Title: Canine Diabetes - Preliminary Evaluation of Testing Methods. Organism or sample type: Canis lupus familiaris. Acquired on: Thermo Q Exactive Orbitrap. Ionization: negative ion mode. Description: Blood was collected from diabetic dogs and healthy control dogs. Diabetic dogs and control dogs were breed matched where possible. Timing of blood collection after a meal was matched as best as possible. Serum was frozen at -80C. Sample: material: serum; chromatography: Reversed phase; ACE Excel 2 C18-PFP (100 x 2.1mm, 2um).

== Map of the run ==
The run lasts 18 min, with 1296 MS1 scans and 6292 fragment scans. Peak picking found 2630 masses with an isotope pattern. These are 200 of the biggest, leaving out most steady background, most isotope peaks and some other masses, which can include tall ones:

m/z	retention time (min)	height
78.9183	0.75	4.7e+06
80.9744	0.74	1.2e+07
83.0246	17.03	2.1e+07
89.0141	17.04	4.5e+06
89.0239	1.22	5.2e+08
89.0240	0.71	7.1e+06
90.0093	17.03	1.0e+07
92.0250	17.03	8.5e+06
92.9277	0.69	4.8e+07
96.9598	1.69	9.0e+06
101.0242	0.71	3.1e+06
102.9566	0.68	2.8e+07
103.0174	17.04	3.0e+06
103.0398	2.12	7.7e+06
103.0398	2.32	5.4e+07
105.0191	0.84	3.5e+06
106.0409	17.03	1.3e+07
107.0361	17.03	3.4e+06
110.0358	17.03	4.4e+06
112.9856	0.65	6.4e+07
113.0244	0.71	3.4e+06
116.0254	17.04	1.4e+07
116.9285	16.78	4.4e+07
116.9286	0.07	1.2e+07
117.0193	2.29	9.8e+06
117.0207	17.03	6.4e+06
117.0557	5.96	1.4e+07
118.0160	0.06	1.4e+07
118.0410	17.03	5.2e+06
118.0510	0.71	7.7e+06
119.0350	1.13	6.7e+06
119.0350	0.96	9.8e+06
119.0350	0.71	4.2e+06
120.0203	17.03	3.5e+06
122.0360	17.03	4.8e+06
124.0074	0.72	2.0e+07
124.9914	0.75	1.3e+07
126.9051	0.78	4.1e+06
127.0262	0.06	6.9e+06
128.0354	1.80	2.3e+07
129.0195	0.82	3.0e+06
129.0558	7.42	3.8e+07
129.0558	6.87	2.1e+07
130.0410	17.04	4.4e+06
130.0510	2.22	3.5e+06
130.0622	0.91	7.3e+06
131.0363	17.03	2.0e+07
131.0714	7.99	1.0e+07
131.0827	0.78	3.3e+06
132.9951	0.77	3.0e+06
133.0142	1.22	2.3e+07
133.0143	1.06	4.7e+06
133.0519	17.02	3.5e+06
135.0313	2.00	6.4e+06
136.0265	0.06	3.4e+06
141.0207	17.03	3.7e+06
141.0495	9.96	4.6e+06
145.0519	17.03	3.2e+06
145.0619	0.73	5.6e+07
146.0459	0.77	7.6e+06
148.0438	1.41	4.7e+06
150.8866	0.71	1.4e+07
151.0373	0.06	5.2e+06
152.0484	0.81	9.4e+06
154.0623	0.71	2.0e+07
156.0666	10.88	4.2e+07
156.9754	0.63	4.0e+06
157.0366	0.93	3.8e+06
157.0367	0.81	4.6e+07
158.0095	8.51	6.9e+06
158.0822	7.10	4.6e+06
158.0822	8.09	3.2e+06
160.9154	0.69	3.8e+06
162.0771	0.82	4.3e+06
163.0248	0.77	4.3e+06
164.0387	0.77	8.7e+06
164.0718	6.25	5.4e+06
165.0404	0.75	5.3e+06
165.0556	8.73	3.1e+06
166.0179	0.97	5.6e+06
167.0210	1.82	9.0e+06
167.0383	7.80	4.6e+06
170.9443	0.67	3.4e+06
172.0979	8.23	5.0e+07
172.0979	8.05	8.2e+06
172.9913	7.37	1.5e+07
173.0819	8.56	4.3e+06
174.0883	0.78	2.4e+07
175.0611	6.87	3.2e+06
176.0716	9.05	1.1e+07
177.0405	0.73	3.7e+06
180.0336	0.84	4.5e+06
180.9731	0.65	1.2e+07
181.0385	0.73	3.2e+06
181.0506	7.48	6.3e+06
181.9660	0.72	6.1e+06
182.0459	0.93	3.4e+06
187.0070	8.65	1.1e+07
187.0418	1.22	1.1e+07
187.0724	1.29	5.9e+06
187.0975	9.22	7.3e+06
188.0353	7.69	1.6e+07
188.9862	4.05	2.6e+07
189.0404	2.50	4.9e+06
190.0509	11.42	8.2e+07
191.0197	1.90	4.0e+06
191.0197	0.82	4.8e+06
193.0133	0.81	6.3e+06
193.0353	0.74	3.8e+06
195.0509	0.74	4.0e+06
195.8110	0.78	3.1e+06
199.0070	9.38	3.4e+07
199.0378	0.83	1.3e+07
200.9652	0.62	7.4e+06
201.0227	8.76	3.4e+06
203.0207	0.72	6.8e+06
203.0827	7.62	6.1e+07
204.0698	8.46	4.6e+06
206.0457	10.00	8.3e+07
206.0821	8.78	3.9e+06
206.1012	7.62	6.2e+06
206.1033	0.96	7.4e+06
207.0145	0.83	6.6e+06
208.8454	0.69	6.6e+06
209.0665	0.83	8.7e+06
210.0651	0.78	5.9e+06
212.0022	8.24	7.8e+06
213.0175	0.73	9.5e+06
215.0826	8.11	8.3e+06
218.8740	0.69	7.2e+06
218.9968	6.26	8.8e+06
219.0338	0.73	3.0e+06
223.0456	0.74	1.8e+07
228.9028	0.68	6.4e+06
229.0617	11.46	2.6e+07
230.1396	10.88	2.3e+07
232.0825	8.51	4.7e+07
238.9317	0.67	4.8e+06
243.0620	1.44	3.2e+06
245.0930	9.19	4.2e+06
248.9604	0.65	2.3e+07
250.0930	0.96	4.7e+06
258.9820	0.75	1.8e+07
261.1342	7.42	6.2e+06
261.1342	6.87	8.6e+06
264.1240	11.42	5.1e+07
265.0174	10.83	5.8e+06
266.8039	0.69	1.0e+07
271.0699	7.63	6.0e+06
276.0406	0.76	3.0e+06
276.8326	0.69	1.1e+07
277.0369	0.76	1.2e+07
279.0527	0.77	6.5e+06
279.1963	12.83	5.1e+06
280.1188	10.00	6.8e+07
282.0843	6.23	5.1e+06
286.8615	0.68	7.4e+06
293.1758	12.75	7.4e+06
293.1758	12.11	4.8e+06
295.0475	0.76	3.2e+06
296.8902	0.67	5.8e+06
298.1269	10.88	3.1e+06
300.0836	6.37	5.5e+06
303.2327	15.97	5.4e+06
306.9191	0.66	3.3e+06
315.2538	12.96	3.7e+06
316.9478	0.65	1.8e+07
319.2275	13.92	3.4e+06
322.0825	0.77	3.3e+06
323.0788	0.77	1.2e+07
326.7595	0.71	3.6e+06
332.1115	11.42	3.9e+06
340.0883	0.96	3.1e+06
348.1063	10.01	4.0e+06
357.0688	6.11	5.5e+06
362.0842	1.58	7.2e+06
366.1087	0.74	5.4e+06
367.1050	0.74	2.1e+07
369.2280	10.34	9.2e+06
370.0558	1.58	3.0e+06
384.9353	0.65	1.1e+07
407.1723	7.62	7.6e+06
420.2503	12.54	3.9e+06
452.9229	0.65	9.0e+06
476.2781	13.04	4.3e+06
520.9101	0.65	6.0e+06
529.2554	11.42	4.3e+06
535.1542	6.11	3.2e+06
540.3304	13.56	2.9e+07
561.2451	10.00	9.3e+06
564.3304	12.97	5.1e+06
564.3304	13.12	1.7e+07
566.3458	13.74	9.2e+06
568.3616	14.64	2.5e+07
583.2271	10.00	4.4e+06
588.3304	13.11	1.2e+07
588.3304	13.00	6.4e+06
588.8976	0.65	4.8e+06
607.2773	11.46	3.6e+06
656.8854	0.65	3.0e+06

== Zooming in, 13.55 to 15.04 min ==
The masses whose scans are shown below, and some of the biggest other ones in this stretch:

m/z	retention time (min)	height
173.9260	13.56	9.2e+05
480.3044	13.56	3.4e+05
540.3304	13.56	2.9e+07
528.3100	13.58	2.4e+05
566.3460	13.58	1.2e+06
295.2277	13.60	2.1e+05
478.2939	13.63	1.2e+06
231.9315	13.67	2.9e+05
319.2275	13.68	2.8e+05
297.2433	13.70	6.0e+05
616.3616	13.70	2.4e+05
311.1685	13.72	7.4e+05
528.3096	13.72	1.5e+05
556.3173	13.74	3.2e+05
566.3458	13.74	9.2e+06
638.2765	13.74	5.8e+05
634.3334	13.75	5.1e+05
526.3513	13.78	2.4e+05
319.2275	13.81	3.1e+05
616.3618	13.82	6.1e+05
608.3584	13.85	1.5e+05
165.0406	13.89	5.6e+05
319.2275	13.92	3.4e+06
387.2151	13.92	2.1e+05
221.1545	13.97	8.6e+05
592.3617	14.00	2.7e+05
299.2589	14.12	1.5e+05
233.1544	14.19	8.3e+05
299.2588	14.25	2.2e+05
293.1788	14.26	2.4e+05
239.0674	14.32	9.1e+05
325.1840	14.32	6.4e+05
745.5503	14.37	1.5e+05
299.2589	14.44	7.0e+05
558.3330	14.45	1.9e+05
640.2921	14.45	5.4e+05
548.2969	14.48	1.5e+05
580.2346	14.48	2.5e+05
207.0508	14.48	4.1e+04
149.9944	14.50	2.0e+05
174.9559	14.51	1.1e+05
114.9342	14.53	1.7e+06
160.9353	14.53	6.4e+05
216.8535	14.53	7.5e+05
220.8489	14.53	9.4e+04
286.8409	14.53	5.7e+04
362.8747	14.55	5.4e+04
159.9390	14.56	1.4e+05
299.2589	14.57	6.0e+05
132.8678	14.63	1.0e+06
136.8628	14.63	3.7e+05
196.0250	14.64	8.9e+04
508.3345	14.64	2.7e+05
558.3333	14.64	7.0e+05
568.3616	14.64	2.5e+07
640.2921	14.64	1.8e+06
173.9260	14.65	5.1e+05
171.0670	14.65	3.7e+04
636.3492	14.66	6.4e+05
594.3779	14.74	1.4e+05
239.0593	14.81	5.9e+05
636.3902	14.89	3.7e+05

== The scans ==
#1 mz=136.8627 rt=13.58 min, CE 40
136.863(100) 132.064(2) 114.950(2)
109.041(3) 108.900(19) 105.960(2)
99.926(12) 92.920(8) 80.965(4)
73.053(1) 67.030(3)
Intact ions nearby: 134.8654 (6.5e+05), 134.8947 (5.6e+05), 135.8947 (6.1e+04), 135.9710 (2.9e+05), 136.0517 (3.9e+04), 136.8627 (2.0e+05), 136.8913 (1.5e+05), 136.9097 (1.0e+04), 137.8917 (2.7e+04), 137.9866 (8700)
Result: Reads as inorganic or metal-containing ion. (p = 0.80)

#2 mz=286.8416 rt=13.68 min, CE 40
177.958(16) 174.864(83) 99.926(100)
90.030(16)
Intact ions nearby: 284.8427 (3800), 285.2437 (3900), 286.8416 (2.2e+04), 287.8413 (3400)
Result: Reads as inorganic or metal-containing ion. (p = 0.65)

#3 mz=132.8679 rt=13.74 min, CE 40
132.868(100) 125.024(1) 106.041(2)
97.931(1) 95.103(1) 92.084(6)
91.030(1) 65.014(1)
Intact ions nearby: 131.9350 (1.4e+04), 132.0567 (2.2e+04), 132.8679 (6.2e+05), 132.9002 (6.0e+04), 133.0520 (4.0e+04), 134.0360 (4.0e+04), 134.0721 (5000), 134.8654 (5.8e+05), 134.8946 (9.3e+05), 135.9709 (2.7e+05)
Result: No confident match or formula.

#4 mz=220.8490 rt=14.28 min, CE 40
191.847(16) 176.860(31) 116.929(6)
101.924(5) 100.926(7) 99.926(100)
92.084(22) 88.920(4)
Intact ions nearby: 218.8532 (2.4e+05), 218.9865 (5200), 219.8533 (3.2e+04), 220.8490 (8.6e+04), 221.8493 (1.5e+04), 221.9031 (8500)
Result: Reads as inorganic or metal-containing ion. (p = 0.80)

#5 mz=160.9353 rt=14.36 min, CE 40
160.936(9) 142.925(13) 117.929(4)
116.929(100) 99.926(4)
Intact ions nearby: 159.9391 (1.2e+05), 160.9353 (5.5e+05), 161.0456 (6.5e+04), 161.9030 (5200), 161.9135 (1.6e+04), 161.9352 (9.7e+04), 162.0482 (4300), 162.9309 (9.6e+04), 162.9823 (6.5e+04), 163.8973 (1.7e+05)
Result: Reads as inorganic or metal-containing ion. (p = 0.80)

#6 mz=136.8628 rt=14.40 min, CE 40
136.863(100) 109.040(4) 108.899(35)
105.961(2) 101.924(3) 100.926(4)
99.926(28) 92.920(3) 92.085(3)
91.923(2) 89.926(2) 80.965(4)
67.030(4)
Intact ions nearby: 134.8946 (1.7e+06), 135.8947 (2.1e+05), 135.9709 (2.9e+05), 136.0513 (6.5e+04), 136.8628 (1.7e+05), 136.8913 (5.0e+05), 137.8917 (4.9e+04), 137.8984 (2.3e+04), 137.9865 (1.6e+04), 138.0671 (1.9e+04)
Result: Reads as inorganic or metal-containing ion. (p = 0.80) The spectrum may be mixed.

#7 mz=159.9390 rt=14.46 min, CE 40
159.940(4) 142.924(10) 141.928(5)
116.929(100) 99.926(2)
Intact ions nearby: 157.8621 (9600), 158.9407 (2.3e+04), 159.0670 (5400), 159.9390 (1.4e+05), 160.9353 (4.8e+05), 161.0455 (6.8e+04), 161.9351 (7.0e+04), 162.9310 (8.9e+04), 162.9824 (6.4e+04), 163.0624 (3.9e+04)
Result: Reads as inorganic or metal-containing ion. (p = 0.80)

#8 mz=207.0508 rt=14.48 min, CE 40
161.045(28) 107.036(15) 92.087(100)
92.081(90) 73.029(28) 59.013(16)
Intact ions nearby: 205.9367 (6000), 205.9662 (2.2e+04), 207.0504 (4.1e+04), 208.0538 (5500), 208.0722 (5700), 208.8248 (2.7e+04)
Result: Precursor loses CH2O2 to 161.045. Composition C7H11O7-; not identified further. Much of the strong signal is not assigned to this ion.

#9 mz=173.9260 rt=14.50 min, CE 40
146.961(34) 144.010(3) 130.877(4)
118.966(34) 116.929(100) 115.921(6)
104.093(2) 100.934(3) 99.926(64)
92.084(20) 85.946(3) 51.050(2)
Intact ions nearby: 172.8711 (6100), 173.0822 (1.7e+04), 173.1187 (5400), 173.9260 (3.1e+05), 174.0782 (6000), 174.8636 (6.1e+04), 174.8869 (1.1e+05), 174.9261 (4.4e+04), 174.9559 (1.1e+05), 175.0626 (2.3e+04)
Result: Reads as inorganic or metal-containing ion. (p = 0.80)

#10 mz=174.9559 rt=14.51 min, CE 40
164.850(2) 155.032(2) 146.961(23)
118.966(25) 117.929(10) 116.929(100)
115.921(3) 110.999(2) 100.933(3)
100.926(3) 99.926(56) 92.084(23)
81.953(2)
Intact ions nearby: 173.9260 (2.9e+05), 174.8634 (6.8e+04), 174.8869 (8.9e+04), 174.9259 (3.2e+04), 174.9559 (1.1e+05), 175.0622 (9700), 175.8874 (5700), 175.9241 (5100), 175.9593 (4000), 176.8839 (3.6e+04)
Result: Reads as inorganic or metal-containing ion. (p = 0.80) The spectrum may be mixed.

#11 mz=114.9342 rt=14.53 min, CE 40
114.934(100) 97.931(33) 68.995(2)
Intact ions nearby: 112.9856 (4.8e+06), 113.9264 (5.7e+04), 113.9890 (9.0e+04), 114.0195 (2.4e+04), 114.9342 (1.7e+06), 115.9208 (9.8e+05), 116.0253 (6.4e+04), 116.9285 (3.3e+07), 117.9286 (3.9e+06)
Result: Reads as inorganic or metal-containing ion. A better scan would help confirm this. (p = 0.78)

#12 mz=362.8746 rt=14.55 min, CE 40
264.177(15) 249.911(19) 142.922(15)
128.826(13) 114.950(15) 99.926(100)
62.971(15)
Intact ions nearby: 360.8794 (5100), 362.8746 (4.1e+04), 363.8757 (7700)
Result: Reads as inorganic or metal-containing ion. (p = 0.65)

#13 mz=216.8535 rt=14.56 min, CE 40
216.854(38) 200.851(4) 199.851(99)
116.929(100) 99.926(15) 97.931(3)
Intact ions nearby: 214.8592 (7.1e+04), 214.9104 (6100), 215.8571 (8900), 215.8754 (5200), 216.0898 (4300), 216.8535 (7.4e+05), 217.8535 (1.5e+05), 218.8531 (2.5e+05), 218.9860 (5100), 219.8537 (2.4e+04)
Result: Reads as inorganic or metal-containing ion. (p = 0.80)

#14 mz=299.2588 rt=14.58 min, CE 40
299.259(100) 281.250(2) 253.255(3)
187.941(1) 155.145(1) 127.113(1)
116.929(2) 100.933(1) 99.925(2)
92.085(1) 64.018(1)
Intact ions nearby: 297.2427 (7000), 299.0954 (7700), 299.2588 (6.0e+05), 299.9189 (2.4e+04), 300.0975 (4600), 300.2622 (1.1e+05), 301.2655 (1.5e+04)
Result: Composition C18H35O3-; not identified further.

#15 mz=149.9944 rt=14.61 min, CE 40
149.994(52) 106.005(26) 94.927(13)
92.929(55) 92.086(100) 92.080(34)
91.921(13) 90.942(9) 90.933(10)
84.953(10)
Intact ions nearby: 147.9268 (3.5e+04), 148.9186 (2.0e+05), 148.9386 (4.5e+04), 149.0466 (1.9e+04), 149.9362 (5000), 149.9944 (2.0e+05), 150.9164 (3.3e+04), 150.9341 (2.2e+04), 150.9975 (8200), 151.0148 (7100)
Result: Reads as inorganic or metal-containing ion. A better scan would help confirm this. (p = 0.78)

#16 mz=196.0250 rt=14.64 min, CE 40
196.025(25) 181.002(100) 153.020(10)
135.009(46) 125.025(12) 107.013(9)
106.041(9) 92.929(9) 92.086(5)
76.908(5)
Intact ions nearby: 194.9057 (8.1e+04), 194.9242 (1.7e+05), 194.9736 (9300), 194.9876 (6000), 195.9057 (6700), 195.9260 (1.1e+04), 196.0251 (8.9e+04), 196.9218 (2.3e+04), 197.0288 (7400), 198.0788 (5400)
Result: Precursor loses HNCO to 153.020. Tentatively 5-Nitrovanillin, COc1cc(C=O)cc([N+](=O)[O-])c1O or a related isomer (C8H7NO5, [M-H]-). (p = 0.51).
Ranked candidates for C8H7NO5 [M-H]-:
5-Nitrovanillin, COc1cc(C=O)cc([N+](=O)[O-])c1O 0.44
other 0.56

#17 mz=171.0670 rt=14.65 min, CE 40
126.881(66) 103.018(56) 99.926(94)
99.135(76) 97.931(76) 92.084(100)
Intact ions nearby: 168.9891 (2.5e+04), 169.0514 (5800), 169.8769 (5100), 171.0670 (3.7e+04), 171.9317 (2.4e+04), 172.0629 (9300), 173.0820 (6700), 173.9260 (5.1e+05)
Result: Reads as inorganic or metal-containing ion. A better scan would help confirm this. (p = 0.78)

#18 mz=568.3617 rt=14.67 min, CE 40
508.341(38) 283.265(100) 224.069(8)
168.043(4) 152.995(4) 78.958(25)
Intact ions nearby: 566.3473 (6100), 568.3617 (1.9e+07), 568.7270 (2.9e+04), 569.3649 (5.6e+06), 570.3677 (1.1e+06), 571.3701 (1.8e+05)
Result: Fragments are those of a lysophosphatidylcholine. Mass fits LPC 18:0, C26H54NO7P, as [M+HCOO]-. The spectrum gives chain length, not branching or attachment site.

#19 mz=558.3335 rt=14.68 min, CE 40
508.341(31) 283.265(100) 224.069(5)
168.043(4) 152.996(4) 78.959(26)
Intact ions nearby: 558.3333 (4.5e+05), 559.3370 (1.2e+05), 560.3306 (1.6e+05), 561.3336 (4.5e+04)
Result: Elutes with scan 18, and together they fit one molecule, C26H54NO7P, as [M+HCOO]- there and [M+Cl]- here. A weak lead: LPC 18:0, C26H54NO7P, [M+Cl]-. (p = 0.59)

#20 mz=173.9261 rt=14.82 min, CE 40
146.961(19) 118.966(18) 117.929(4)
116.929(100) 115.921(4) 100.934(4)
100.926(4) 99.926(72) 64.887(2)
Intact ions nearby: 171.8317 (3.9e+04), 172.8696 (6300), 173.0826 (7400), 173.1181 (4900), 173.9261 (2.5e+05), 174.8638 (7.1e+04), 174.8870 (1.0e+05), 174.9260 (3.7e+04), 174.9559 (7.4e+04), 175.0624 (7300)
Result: Reads as inorganic or metal-containing ion. (p = 0.80)

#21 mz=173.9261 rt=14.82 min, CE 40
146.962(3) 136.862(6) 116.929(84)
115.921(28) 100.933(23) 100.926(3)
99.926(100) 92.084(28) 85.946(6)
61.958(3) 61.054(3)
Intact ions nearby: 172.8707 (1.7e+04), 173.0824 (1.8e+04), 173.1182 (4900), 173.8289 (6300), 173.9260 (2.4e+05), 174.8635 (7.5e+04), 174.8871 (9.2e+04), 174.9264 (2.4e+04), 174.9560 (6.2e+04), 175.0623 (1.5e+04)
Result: Reads as inorganic or metal-containing ion. (p = 0.80)

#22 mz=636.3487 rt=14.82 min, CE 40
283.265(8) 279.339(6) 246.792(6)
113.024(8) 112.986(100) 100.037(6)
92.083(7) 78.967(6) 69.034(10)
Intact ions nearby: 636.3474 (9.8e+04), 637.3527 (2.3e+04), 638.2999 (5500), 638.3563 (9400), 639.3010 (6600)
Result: Elutes with scan 18, and the two masses fit one molecule, C26H54NO7P, as [M+HCOO]- there and [M+HCOO+HCOONa]- here. That would make the ion C28H56NNaO11P-.

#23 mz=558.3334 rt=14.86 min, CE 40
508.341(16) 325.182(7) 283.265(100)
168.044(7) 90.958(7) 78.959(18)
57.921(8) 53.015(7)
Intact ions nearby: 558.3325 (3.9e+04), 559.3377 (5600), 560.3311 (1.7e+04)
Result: Elutes with scan 18, and together they fit one molecule, C26H54NO7P, as [M+HCOO]- there and [M+Cl]- here. A weak lead: LPC 18:0, C26H54NO7P, [M+Cl]-. (p = 0.57)

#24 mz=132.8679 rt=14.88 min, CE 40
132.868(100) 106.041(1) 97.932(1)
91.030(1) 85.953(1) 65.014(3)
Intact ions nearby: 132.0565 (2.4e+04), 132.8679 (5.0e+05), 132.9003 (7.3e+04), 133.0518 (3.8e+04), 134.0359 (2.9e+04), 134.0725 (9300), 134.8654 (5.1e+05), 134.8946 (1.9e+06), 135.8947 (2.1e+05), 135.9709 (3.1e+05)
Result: No annotation.

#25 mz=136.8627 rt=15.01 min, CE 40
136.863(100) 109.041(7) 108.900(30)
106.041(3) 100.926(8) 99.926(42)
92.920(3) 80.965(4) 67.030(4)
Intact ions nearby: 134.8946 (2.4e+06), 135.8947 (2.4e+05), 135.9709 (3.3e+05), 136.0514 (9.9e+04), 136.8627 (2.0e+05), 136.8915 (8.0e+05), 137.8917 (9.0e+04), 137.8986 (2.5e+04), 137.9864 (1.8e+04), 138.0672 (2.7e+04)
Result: Reads as inorganic or metal-containing ion. (p = 0.80) The spectrum may be mixed.

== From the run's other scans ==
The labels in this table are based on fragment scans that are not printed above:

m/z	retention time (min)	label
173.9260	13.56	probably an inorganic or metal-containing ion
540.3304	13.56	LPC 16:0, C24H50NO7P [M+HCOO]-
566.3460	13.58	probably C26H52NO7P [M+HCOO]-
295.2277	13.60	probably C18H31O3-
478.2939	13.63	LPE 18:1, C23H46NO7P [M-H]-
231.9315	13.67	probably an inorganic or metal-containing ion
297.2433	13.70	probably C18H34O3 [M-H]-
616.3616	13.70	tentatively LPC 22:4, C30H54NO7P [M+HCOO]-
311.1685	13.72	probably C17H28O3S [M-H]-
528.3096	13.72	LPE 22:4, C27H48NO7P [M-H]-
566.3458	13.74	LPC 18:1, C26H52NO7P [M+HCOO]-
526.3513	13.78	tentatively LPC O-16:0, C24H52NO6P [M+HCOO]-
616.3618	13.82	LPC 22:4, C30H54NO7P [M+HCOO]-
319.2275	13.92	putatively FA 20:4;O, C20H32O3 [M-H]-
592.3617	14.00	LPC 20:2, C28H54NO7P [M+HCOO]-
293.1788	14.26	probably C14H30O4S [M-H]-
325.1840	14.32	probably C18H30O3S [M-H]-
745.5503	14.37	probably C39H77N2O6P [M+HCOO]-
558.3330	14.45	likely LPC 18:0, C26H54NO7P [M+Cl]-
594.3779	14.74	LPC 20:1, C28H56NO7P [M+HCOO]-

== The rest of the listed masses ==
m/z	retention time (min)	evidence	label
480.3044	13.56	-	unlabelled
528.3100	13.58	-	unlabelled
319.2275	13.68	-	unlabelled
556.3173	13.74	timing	probably [M+Cl]- of the molecule that gives 566.3458 (LPC 18:1)
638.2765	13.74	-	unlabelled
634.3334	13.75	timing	probably [M+HCOO+HCOONa]- of the molecule that gives 566.3458 (LPC 18:1)
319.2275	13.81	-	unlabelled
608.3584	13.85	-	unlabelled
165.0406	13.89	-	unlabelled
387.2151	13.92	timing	probably [M-H+HCOONa]- of the molecule that gives 319.2275 (putatively FA 20:4;O)
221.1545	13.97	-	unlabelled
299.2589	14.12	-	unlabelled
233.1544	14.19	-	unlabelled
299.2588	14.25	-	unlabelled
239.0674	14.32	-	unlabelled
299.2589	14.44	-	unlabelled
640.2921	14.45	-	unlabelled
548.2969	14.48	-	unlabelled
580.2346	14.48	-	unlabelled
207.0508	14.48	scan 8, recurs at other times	probably C7H11O7- (the spectrum may be mixed) (perhaps background, or a peak's tail)
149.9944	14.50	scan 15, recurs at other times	probably an inorganic or metal-containing ion (perhaps background, or a peak's tail)
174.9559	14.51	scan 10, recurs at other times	probably an inorganic or metal-containing ion (perhaps background, or a peak's tail)
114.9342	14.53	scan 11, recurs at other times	probably an inorganic or metal-containing ion (perhaps background, or a peak's tail)
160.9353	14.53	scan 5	probably an inorganic or metal-containing ion
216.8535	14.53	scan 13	probably an inorganic or metal-containing ion
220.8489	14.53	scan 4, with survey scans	probably an isotope peak of 218.8532
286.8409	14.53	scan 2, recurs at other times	probably an inorganic or metal-containing ion (perhaps background, or a peak's tail)
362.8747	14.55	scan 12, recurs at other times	probably an inorganic or metal-containing ion (perhaps background, or a peak's tail)
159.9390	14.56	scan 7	probably an inorganic or metal-containing ion
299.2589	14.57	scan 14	probably C18H35O3-
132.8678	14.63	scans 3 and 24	unlabelled
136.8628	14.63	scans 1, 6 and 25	probably an inorganic or metal-containing ion
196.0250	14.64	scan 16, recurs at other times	tentatively 5-Nitrovanillin or an isomer, C8H7NO5 [M-H]- (perhaps background, or a peak's tail)
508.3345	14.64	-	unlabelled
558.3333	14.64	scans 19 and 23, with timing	probably [M+Cl]- of the molecule that gives 568.3616 (LPC 18:0)
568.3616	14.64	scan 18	LPC 18:0, C26H54NO7P [M+HCOO]-
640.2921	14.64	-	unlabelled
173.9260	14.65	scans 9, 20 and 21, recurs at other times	probably an inorganic or metal-containing ion (perhaps background, or a peak's tail)
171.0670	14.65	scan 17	probably an inorganic or metal-containing ion
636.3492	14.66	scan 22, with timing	probably [M+HCOO+HCOONa]- of the molecule that gives 568.3616 (LPC 18:0)
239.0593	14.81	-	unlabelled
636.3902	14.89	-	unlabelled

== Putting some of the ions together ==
- At 13.74 min, 3 masses probably come from one molecule, LPC 18:1 (C26H52NO7P): 566.3458 [M+HCOO]-, 556.3173 [M+Cl]- and 634.3334 [M+HCOO+HCOONa]-.
- At 13.92 min, 2 masses probably come from one molecule, putatively FA 20:4;O (C20H32O3): 319.2275 [M-H]- and 387.2151 [M-H+HCOONa]-.
- At 14.64 min, 3 masses probably come from one molecule, LPC 18:0 (C26H54NO7P): 568.3616 [M+HCOO]-, 558.3333 [M+Cl]- and 636.3492 [M+HCOO+HCOONa]-.